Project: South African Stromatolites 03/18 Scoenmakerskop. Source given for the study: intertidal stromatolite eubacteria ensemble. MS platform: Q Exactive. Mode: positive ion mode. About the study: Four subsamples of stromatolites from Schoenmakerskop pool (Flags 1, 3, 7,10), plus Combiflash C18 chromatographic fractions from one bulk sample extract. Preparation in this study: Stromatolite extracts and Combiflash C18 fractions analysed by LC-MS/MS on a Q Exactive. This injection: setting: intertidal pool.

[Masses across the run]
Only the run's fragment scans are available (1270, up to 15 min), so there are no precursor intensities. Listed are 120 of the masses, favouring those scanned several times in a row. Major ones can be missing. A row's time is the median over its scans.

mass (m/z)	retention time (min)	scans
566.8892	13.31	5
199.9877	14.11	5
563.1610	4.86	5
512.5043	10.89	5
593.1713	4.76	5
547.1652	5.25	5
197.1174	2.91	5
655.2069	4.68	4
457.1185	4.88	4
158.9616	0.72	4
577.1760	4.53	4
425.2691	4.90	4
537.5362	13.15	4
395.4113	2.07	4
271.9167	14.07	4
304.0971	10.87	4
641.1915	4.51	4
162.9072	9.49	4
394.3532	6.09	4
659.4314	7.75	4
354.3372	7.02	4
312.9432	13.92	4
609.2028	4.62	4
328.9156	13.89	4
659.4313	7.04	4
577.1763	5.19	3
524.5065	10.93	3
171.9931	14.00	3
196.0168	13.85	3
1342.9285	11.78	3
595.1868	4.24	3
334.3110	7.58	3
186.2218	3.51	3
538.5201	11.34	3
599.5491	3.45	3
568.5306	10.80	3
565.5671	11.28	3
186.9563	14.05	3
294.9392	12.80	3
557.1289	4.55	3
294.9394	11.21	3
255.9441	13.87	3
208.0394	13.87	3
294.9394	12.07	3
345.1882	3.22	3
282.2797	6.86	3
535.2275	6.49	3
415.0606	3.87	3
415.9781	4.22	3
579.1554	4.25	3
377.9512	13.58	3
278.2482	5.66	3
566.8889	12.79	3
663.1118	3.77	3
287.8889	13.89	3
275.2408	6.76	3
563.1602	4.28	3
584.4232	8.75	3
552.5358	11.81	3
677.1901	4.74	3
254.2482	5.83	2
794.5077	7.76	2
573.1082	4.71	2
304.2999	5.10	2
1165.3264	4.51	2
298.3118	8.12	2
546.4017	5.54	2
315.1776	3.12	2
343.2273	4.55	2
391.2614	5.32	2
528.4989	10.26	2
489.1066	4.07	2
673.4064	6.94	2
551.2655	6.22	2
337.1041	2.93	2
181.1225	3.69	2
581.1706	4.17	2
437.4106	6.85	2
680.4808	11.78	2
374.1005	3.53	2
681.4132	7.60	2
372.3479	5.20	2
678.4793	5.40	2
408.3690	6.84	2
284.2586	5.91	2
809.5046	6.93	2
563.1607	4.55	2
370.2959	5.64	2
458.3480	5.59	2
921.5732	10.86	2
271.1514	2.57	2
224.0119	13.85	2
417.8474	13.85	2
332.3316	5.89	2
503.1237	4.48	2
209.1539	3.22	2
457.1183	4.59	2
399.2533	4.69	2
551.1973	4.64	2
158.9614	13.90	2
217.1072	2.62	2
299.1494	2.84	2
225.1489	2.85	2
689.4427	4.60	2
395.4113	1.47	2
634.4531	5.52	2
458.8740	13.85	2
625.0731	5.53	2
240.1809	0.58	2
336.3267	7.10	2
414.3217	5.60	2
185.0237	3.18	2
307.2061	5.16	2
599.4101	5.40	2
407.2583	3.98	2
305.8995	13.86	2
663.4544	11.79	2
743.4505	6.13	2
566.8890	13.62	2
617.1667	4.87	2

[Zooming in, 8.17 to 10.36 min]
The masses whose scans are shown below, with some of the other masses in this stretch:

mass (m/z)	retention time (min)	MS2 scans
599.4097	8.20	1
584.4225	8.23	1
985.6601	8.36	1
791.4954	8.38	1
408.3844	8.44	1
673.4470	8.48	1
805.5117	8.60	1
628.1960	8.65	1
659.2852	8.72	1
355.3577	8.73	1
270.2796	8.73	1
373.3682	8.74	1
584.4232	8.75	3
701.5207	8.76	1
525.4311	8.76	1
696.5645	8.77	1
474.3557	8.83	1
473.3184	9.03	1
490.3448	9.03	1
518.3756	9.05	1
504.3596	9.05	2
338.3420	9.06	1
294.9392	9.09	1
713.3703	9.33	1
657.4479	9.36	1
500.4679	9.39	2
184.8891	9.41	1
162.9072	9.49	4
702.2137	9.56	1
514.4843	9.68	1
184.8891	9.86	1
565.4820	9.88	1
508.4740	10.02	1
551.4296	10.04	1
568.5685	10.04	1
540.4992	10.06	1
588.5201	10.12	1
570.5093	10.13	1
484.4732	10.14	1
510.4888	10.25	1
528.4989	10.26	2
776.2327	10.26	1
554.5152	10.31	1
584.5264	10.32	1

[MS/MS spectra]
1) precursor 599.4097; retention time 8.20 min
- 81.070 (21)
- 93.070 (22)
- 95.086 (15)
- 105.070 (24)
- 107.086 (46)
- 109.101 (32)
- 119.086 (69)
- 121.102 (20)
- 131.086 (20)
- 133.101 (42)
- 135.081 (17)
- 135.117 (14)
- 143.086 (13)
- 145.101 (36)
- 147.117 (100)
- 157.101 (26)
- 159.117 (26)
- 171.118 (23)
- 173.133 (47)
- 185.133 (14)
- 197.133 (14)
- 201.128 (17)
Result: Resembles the [M+H]+ spectrum of Astaxanthin (CC(C=CC=C(C)C=CC1C(C)C(=O)C(=O)CC1(C)C)=CC=CC=C(C)C=CC=C(C)C=CC1C(C)C(=O)C(=O)CC1(C)C, m/z 597.3938); the precursor differs by +H2. Formula C40H54O4, [M+H]+. Likely change: two more hydrogens (a reduced form). The scaffold is a hypothesis.
Peak assignments: 81.070 = C6H9+; 93.070 = C7H9+; 95.086 = C7H11+; 105.070 = C8H9+; 107.086 = C8H11+; 109.101 = C8H13+; 119.086 = C9H11+; 121.102 = C9H13+; 131.086 = C10H11+; 133.101 = C10H13+; 135.081 = C9H11O+; 135.117 = C10H15+; 143.086 = C11H11+; 145.101 = C11H13+; 147.117 = C11H15+; 157.101 = C12H13+; 159.117 = C12H15+; 171.118 = C13H15+; 173.133 = C13H17+; 185.133 = C14H17+; 197.133 = C15H17+; 201.128 = C14H17O+

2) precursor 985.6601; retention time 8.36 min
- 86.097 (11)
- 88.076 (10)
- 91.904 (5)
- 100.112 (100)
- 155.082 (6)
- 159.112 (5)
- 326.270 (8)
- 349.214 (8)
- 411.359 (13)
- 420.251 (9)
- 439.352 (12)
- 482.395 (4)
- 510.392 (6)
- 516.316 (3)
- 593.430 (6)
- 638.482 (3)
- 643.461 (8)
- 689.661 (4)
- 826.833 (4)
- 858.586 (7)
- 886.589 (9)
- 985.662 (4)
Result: Tentatively CCCCCCCCCCC1OC(=O)C(CC(C)C)N(C)C(=O)C(C(C)C)NC(=O)C(Cc2ccccc2)NC(=O)C(C(C)CC)OC(=O)C(C(C)OC)NC(=O)C(C)NC(=O)C(CC(C)C)NC1=O or a related isomer (C53H88N6O11, [M+H]+).
Peak assignments: 86.097 = C5H12N+; 88.076 = C4H10NO+; 100.112 = C6H14N+; 155.082 = C7H11N2O2+; 159.112 = C7H15N2O2+; 326.270 = C19H36NO3+; 411.359 = C24H47N2O3+; 643.461 = C28H63N6O10+; 858.586 = C48H80N3O10+ loss of C5H9N3O; 886.589 = C48H80N5O10+ loss of C5H9NO; 985.662 = C53H89N6O11+ precursor
Possible structures for C53H88N6O11 [M+H]+ (probability): CCCCCCCCCCC1OC(=O)C(CC(C)C)N(C)C(=O)C(C(C)C)NC(=O)C(Cc2ccccc2)NC(=O)C(C(C)CC)OC(=O)C(C(C)OC)NC(=O)C(C)NC(=O)C(CC(C)C)NC1=O (0.15); not listed (0.85)

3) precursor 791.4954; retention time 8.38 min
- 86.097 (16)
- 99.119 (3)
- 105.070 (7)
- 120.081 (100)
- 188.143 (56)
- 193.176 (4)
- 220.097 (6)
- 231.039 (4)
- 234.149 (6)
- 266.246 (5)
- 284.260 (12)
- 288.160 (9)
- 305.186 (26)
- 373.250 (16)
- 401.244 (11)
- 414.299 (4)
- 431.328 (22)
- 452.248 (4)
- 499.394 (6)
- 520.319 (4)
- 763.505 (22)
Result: Best ion formula, uncertain: C45H67N4O8+.
Peak assignments: 86.097 = C5H12N+; 105.070 = C8H9+; 120.081 = C8H10N+; 188.143 = C13H18N+; 220.097 = C12H14NO3+; 234.149 = C14H20NO2+; 288.160 = C17H22NO3+; 305.186 = C17H25N2O3+; 373.250 = C22H33N2O3+; 401.244 = C23H33N2O4+; 431.328 = C26H43N2O3+; 499.394 = C36H51O+

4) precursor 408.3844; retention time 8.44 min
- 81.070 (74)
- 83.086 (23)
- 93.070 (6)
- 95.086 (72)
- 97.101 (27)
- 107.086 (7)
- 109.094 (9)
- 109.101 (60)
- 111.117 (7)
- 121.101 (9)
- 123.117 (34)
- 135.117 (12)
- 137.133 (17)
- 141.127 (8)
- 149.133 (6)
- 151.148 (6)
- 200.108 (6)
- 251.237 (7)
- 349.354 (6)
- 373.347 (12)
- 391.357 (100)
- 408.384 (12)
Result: Ion formula C26H50NO2+; adduct and structure open.
Peak assignments: 81.070 = C6H9+; 83.086 = C6H11+; 93.070 = C7H9+; 95.086 = C7H11+; 97.101 = C7H13+; 107.086 = C8H11+; 109.101 = C8H13+; 111.117 = C8H15+; 121.101 = C9H13+; 123.117 = C9H15+; 135.117 = C10H15+; 137.133 = C10H17+; 141.127 = C9H17O+; 149.133 = C11H17+; 151.148 = C11H19+; 251.237 = C17H31O+ loss of C9H19NO; 373.347 = C26H45O+ loss of H2O + NH3; 391.357 = C26H47O2+ loss of NH3; 408.384 = C26H50NO2+ precursor

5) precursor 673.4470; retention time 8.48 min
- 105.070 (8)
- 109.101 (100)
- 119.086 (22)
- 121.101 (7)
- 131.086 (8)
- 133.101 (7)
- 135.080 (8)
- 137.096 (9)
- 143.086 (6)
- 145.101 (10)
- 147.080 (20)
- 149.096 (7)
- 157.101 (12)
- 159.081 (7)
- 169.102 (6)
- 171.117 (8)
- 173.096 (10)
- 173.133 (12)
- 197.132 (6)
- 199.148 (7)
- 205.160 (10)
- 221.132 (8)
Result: Ion C43H61O6+, likely [M+H]+ of C43H60O6; structure open. Likely class: Prenol lipids.
Peak assignments: 105.070 = C8H9+; 109.101 = C8H13+; 119.086 = C9H11+; 121.101 = C9H13+; 131.086 = C10H11+; 133.101 = C10H13+; 135.080 = C9H11O+; 137.096 = C9H13O+; 143.086 = C11H11+; 145.101 = C11H13+; 147.080 = C10H11O+; 149.096 = C10H13O+; 157.101 = C12H13+; 159.081 = C11H11O+; 169.102 = C13H13+; 171.117 = C13H15+; 173.096 = C12H13O+; 173.133 = C13H17+; 197.132 = C15H17+; 199.148 = C15H19+; 205.160 = C14H21O+; 221.132 = C17H17+

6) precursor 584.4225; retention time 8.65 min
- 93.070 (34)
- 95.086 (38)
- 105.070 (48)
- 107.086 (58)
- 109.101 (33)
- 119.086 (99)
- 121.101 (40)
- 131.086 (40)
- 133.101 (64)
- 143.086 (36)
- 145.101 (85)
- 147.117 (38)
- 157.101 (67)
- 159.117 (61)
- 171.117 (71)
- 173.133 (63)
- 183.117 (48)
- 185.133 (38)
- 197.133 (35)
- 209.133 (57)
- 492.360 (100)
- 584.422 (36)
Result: By mass alone: 173.133 C13H17+, 171.117 C13H15+, 159.117 C12H15+, 157.101 C12H13+, 147.117 C11H15+, 145.101 C11H13+, 143.086 C11H11+, 133.101 C10H13+, 131.086 C10H11+, 121.101 C9H13+, 119.086 C9H11+, 109.101 C8H13+, 107.086 C8H11+, 105.070 C8H9+, 95.086 C7H11+, 93.070 C7H9+.

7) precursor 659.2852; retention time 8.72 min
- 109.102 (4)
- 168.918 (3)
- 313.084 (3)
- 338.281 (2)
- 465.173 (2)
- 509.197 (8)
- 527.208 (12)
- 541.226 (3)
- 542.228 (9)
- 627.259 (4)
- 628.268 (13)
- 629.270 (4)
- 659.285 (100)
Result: Best ion formula, uncertain: C37H40N4NaO6+.
Peak assignments: 109.102 = C8H13+; 313.084 = C19H14NaO3+; 627.259 = C36H36N4NaO5+ loss of CH4O; 628.268 = C36H37N4NaO5+•; 659.285 = C37H40N4NaO6+ precursor
Possible structures for C37H40N4O6 [M+Na]+ (probability): C=CC1=C(C)C2=CC3=NC(=C(CC(=O)OC)C4=NC(=CC5=NC(=CC1=N2)C(C)=C5CC)C(C)=C4C(=O)OC)C(CCC(=O)OC)C3C (0.19); C=Cc1c2[nH]c(c1C)C=C1NC(=C3c4[nH]c(c(C)c4C(=O)C3C(=O)OC)C=c3[nH]c(c(C=O)c3CC)=C2)C(CCC(=O)OCC)C1C (0.19); not listed (0.62)

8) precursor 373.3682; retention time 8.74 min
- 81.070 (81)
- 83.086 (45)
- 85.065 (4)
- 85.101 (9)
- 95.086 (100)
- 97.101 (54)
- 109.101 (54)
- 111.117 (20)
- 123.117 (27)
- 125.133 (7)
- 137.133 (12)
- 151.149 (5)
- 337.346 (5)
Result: Ion C23H49O3+, likely [M+H]+ of C23H48O3; structure open.
Peak assignments: 81.070 = C6H9+; 83.086 = C6H11+; 85.065 = C5H9O+; 85.101 = C6H13+; 95.086 = C7H11+; 97.101 = C7H13+; 109.101 = C8H13+; 111.117 = C8H15+; 123.117 = C9H15+; 125.133 = C9H17+; 137.133 = C10H17+; 151.149 = C11H19+; 337.346 = C23H45O+ loss of 2 H2O

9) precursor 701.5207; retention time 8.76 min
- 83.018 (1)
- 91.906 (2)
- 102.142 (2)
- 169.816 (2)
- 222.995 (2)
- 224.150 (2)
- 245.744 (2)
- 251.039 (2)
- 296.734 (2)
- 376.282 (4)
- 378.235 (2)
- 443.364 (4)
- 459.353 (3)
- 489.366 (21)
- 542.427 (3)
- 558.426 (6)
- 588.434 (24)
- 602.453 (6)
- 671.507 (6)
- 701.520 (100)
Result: Best ion formula, uncertain: C38H70N4NaO6+.
Peak assignments: 224.150 = C9H22NO5+; 251.039 = C7H8N4NaO5+; 443.364 = C28H47N2O2+; 459.353 = C21H48N4NaO5+; 588.434 = C32H59N3NaO5+ loss of C6H11NO; 671.507 = C37H68N4NaO5+ loss of CH2O; 701.520 = C38H70N4NaO6+ precursor

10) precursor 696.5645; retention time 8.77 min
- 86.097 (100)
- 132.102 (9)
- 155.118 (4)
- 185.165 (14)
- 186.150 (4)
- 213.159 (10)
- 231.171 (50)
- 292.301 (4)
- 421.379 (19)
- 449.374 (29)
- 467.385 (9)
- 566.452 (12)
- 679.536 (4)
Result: Ion C38H74N5O6+, likely [M+NH4]+ of C38H70N4O6; structure open.
Peak assignments: 86.097 = C5H12N+; 132.102 = C6H14NO2+; 185.165 = C10H21N2O+; 213.159 = C11H21N2O2+; 231.171 = C11H23N2O3+; 421.379 = C26H49N2O2+; 449.374 = C27H49N2O3+; 467.385 = C27H51N2O4+; 566.452 = C32H60N3O5+ loss of C6H14N2O

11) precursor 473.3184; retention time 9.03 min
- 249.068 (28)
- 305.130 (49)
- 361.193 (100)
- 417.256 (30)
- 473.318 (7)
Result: Ion C29H46O3P+, likely [M+H]+ of C29H45O3P; structure open. Likely class: Benzene and substituted derivatives.
Peak assignments: 249.068 = C13H14O3P+; 305.130 = C17H22O3P+ loss of C12H24; 361.193 = C21H30O3P+ loss of C8H16; 417.256 = C25H38O3P+ loss of C4H8; 473.318 = C29H46O3P+ precursor
Possible structures for C29H45O3P [M+H]+ (probability): CC(C)(C)c1ccc(OP(C)(=O)Oc2ccc(C(C)(C)C)cc2C(C)(C)C)c(C(C)(C)C)c1 (0.25); bis(2,4-ditert-butylphenyl) methyl phosphite, COP(Oc1ccc(C(C)(C)C)cc1C(C)(C)C)Oc1ccc(C(C)(C)C)cc1C(C)(C)C (0.14); Cc1cc(C(C)(C)C)c(OP(O)Oc2ccc(C(C)(C)C)cc2C(C)(C)C)c(C(C)(C)C)c1 (0.11); not listed (0.50)

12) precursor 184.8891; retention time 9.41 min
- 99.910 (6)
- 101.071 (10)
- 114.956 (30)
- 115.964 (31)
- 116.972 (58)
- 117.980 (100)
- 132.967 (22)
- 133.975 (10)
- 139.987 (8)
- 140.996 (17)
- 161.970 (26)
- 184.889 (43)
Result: Likely inorganic or metal-containing ion.

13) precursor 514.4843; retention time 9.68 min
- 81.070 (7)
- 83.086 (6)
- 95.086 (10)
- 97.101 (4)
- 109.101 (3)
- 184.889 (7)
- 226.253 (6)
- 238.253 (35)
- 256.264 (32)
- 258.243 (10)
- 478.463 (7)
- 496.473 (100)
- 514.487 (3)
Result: Tentatively the lipid Cer 31:0;O3 (C31H63NO4, [M+H]+).
Peak assignments: 81.070 = C6H9+; 83.086 = C6H11+; 95.086 = C7H11+; 97.101 = C7H13+; 226.253 = C15H32N+; 238.253 = C16H32N+; 256.264 = C16H34NO+; 258.243 = C15H32NO2+; 478.463 = C31H60NO2+ loss of 2 H2O; 496.473 = C31H62NO3+ loss of H2O; 514.487 = C31H64NO4+ precursor

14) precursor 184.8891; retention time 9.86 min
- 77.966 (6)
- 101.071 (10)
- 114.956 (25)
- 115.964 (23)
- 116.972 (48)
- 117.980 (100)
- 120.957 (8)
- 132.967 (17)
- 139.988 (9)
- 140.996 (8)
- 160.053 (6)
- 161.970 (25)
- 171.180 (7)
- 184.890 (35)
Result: Likely inorganic or metal-containing ion.

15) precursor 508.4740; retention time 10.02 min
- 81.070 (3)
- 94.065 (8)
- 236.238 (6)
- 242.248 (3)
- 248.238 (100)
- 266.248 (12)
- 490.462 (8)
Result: Lipid Cer 32:2;O2 (C32H61NO3, [M+H]+); chains and positions are not fixed.
Peak assignments: 94.065 = C6H8N+; 236.238 = C16H30N+; 248.238 = C17H30N+; 266.248 = C17H32NO+; 490.462 = C32H60NO2+ loss of H2O

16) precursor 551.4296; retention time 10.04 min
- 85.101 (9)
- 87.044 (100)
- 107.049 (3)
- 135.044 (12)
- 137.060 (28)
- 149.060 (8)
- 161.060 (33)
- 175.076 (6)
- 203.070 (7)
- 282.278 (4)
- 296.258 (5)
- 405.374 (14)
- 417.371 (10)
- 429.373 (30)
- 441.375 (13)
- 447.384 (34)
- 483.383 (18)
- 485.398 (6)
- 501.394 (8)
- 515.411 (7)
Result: By mass alone: 137.060 C8H9O2+, 87.044 C4H7O2+, 85.101 C6H13+.

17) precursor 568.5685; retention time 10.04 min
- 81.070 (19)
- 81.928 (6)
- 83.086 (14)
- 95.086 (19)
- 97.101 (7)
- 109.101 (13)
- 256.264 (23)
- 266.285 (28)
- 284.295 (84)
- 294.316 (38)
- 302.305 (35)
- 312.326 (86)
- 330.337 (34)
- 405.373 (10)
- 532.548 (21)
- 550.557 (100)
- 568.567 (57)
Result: C36H73NO3, seen as [M+H]+: Cer 36:0;O2. Compound class: ceramide.
Peak assignments: 95.086 = C7H11+; 97.101 = C7H13+; 109.101 = C8H13+; 256.264 = C16H34NO+; 266.285 = C18H36N+; 284.295 = C18H38NO+; 294.316 = C20H40N+; 302.305 = C18H40NO2+; 312.326 = C20H42NO+; 330.337 = C20H44NO2+; 550.557 = C36H72NO2+ loss of H2O; 568.567 = C36H74NO3+ precursor

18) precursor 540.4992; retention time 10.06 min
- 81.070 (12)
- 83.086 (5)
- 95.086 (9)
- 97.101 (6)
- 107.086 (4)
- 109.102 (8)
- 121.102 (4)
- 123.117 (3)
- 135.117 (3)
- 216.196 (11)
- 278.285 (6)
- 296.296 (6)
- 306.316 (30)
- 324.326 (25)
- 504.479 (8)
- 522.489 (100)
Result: Ion formula C33H66NO4+; adduct and structure open.
Peak assignments: 81.070 = C6H9+; 83.086 = C6H11+; 95.086 = C7H11+; 97.101 = C7H13+; 109.102 = C8H13+; 121.102 = C9H13+; 216.196 = C12H26NO2+; 278.285 = C19H36N+; 296.296 = C19H38NO+; 306.316 = C21H40N+; 324.326 = C21H42NO+; 504.479 = C33H62NO2+ loss of 2 H2O; 522.489 = C33H64NO3+ loss of H2O

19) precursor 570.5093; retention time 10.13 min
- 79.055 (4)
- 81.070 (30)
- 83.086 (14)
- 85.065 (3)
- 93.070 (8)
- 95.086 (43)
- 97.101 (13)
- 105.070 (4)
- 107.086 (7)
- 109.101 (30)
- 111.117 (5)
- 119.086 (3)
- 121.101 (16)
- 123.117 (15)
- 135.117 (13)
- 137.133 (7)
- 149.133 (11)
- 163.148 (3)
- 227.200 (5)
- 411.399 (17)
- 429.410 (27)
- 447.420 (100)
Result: By mass alone: 149.133 C11H17+, 137.133 C10H17+, 135.117 C10H15+, 123.117 C9H15+, 121.101 C9H13+, 111.117 C8H15+, 109.101 C8H13+, 107.086 C8H11+, 97.101 C7H13+, 95.086 C7H11+, 93.070 C7H9+, 83.086 C6H11+, 81.070 C6H9+. Formula candidates: C34H68NO5+ 0.43.

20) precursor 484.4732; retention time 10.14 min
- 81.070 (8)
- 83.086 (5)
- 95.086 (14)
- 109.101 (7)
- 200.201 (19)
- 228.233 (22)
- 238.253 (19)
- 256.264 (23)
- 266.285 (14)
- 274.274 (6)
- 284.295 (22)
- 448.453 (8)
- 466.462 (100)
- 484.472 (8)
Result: Ion C30H62NO3+, likely [M+H]+ of C30H61NO3; structure open. Likely class: Sphingolipids.
Peak assignments: 81.070 = C6H9+; 83.086 = C6H11+; 95.086 = C7H11+; 109.101 = C8H13+; 200.201 = C12H26NO+; 228.233 = C14H30NO+; 238.253 = C16H32N+; 256.264 = C16H34NO+; 266.285 = C18H36N+; 274.274 = C16H36NO2+; 284.295 = C18H38NO+; 448.453 = C30H58NO+ loss of 2 H2O; 466.462 = C30H60NO2+ loss of H2O; 484.472 = C30H62NO3+ precursor

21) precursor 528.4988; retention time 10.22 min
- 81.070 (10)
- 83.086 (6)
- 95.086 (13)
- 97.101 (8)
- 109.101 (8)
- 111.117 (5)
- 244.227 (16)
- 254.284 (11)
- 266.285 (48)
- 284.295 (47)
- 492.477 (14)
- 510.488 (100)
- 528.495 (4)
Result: Ion C32H66NO4+, likely [M+H]+ of C32H65NO4; structure open. Likely class: Sphingolipids.
Peak assignments: 81.070 = C6H9+; 83.086 = C6H11+; 95.086 = C7H11+; 97.101 = C7H13+; 109.101 = C8H13+; 111.117 = C8H15+; 244.227 = C14H30NO2+; 254.284 = C17H36N+; 266.285 = C18H36N+; 284.295 = C18H38NO+; 492.477 = C32H62NO2+ loss of 2 H2O; 510.488 = C32H64NO3+ loss of H2O; 528.495 = C32H66NO4+ precursor

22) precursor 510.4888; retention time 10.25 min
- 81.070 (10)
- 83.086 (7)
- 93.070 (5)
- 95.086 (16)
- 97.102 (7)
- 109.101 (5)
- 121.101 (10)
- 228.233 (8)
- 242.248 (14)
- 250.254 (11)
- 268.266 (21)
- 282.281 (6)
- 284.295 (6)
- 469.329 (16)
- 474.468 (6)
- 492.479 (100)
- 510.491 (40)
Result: Elutes with scan 21, and the two masses fit one molecule, C32H65NO4, as [M+H]+ there and [M+H-H2O]+ here. That would make the ion C32H64NO3+.
Peak assignments: 81.070 = C6H9+; 83.086 = C6H11+; 93.070 = C7H9+; 95.086 = C7H11+; 97.102 = C7H13+; 109.101 = C8H13+; 121.101 = C9H13+; 228.233 = C14H30NO+; 242.248 = C15H32NO+; 250.254 = C17H32N+; 284.295 = C18H38NO+; 474.468 = C32H60NO+ loss of 2 H2O; 492.479 = C32H62NO2+ loss of H2O; 510.491 = C32H64NO3+ precursor

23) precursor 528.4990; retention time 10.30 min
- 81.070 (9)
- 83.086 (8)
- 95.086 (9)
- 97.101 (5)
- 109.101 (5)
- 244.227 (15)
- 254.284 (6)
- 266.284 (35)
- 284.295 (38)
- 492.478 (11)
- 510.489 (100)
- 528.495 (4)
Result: Ion C32H66NO4+, likely [M+H]+ of C32H65NO4; structure open. Likely class: Sphingolipids.
Peak assignments: 81.070 = C6H9+; 83.086 = C6H11+; 95.086 = C7H11+; 97.101 = C7H13+; 109.101 = C8H13+; 244.227 = C14H30NO2+; 254.284 = C17H36N+; 266.284 = C18H36N+; 284.295 = C18H38NO+; 492.478 = C32H62NO2+ loss of 2 H2O; 510.489 = C32H64NO3+ loss of H2O; 528.495 = C32H66NO4+ precursor

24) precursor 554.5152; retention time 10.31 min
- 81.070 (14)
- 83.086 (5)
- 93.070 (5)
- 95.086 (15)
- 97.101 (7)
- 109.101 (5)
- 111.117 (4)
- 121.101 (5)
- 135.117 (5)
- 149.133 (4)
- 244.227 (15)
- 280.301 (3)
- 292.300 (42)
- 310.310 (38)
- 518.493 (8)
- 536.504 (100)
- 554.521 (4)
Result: Tentatively the lipid Cer 34:1;O3 (C34H67NO4, [M+H]+).
Peak assignments: 81.070 = C6H9+; 83.086 = C6H11+; 93.070 = C7H9+; 95.086 = C7H11+; 97.101 = C7H13+; 109.101 = C8H13+; 121.101 = C9H13+; 135.117 = C10H15+; 149.133 = C11H17+; 244.227 = C14H30NO2+; 292.300 = C20H38N+; 310.310 = C20H40NO+; 518.493 = C34H64NO2+ loss of 2 H2O; 536.504 = C34H66NO3+ loss of H2O; 554.521 = C34H68NO4+ precursor

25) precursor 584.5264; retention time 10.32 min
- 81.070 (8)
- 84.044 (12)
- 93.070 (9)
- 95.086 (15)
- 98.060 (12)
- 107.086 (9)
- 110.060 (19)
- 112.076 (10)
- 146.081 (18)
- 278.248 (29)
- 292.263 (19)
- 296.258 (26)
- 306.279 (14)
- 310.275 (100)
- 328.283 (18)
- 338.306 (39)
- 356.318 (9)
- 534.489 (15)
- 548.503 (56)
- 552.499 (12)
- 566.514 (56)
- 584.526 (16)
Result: Likely the lipid Cer 35:1;O4 (C35H69NO5, [M+H]+).
Peak assignments: 81.070 = C6H9+; 84.044 = C4H6NO+; 93.070 = C7H9+; 95.086 = C7H11+; 98.060 = C5H8NO+; 107.086 = C8H11+; 110.060 = C6H8NO+; 112.076 = C6H10NO+; 146.081 = C6H12NO3+; 278.248 = C18H32NO+; 292.263 = C19H34NO+; 296.258 = C18H34NO2+; 306.279 = C20H36NO+; 310.275 = C19H36NO2+; 338.306 = C21H40NO2+; 534.489 = C34H64NO3+; 548.503 = C35H66NO3+ loss of 2 H2O; 552.499 = C34H66NO4+ loss of CH4O; 566.514 = C35H68NO4+ loss of H2O; 584.526 = C35H70NO5+ precursor

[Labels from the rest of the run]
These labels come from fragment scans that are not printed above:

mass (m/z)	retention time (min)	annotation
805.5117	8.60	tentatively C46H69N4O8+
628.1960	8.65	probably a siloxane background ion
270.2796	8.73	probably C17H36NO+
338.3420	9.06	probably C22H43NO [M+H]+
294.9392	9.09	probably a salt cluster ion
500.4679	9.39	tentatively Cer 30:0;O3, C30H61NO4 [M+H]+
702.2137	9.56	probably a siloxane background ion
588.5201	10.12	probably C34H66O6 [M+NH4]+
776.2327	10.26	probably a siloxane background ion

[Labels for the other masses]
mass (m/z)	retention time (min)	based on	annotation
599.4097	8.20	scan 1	probably C40H54O4 [M+H]+
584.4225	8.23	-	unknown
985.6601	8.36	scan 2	tentatively CCCCCCCCCCC1OC(=O)C(CC(C)C)N(C)C(=O)C(C(C)C)NC(=O)C(Cc2ccccc2)NC(=O)C(C(C)CC)OC(=O)C(C(C)OC)NC(=O)C(C)NC(=O)C(CC(C)C)NC1=O or an isomer, C53H88N6O11 [M+H]+
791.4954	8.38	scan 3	tentatively C45H67N4O8+
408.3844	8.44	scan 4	C26H50NO2+
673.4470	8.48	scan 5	probably C43H60O6 [M+H]+
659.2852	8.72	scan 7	tentatively C37H40N4NaO6+
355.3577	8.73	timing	probably [M+H-H2O]+ of the molecule that gives 373.3682 (C23H48O3)
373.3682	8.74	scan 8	probably C23H48O3 [M+H]+
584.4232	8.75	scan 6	unknown
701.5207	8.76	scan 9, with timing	probably [M+Na]+ of the molecule that gives 696.5645 (C38H70N4O6)
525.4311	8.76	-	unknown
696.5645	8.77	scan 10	probably C38H70N4O6 [M+NH4]+
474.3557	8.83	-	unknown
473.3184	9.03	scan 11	probably C29H45O3P [M+H]+
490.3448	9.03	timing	probably [M+NH4]+ of the molecule that gives 473.3184 (C29H45O3P)
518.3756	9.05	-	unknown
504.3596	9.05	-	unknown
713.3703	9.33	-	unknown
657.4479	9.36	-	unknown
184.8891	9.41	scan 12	probably an inorganic or metal-containing ion
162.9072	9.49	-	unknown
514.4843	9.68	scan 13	tentatively Cer 31:0;O3, C31H63NO4 [M+H]+
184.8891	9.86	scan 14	probably an inorganic or metal-containing ion
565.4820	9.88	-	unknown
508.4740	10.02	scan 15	Cer 32:2;O2, C32H61NO3 [M+H]+
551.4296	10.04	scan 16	unknown
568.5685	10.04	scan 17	putatively Cer 36:0;O2, C36H73NO3 [M+H]+
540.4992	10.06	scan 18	C33H66NO4+
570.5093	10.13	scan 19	unknown
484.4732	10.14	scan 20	probably C30H61NO3 [M+H]+
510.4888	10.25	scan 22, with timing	probably [M+H-H2O]+ of the molecule that gives 528.4989 (C32H65NO4)
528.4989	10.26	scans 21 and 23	probably C32H65NO4 [M+H]+
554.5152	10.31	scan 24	tentatively Cer 34:1;O3, C34H67NO4 [M+H]+
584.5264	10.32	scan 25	likely Cer 35:1;O4, C35H69NO5 [M+H]+

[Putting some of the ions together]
- At 8.74 min, 2 masses probably come from one molecule, C23H48O3: 373.3682 [M+H]+ and 355.3577 [M+H-H2O]+.
- At 8.77 min, 2 masses probably come from one molecule, C38H70N4O6: 696.5645 [M+NH4]+ and 701.5207 [M+Na]+.
- At 9.03 min, 2 masses probably come from one molecule, C29H45O3P: 473.3184 [M+H]+ and 490.3448 [M+NH4]+.
- At 10.26 min, 2 masses probably come from one molecule, C32H65NO4: 528.4989 [M+H]+ and 510.4888 [M+H-H2O]+.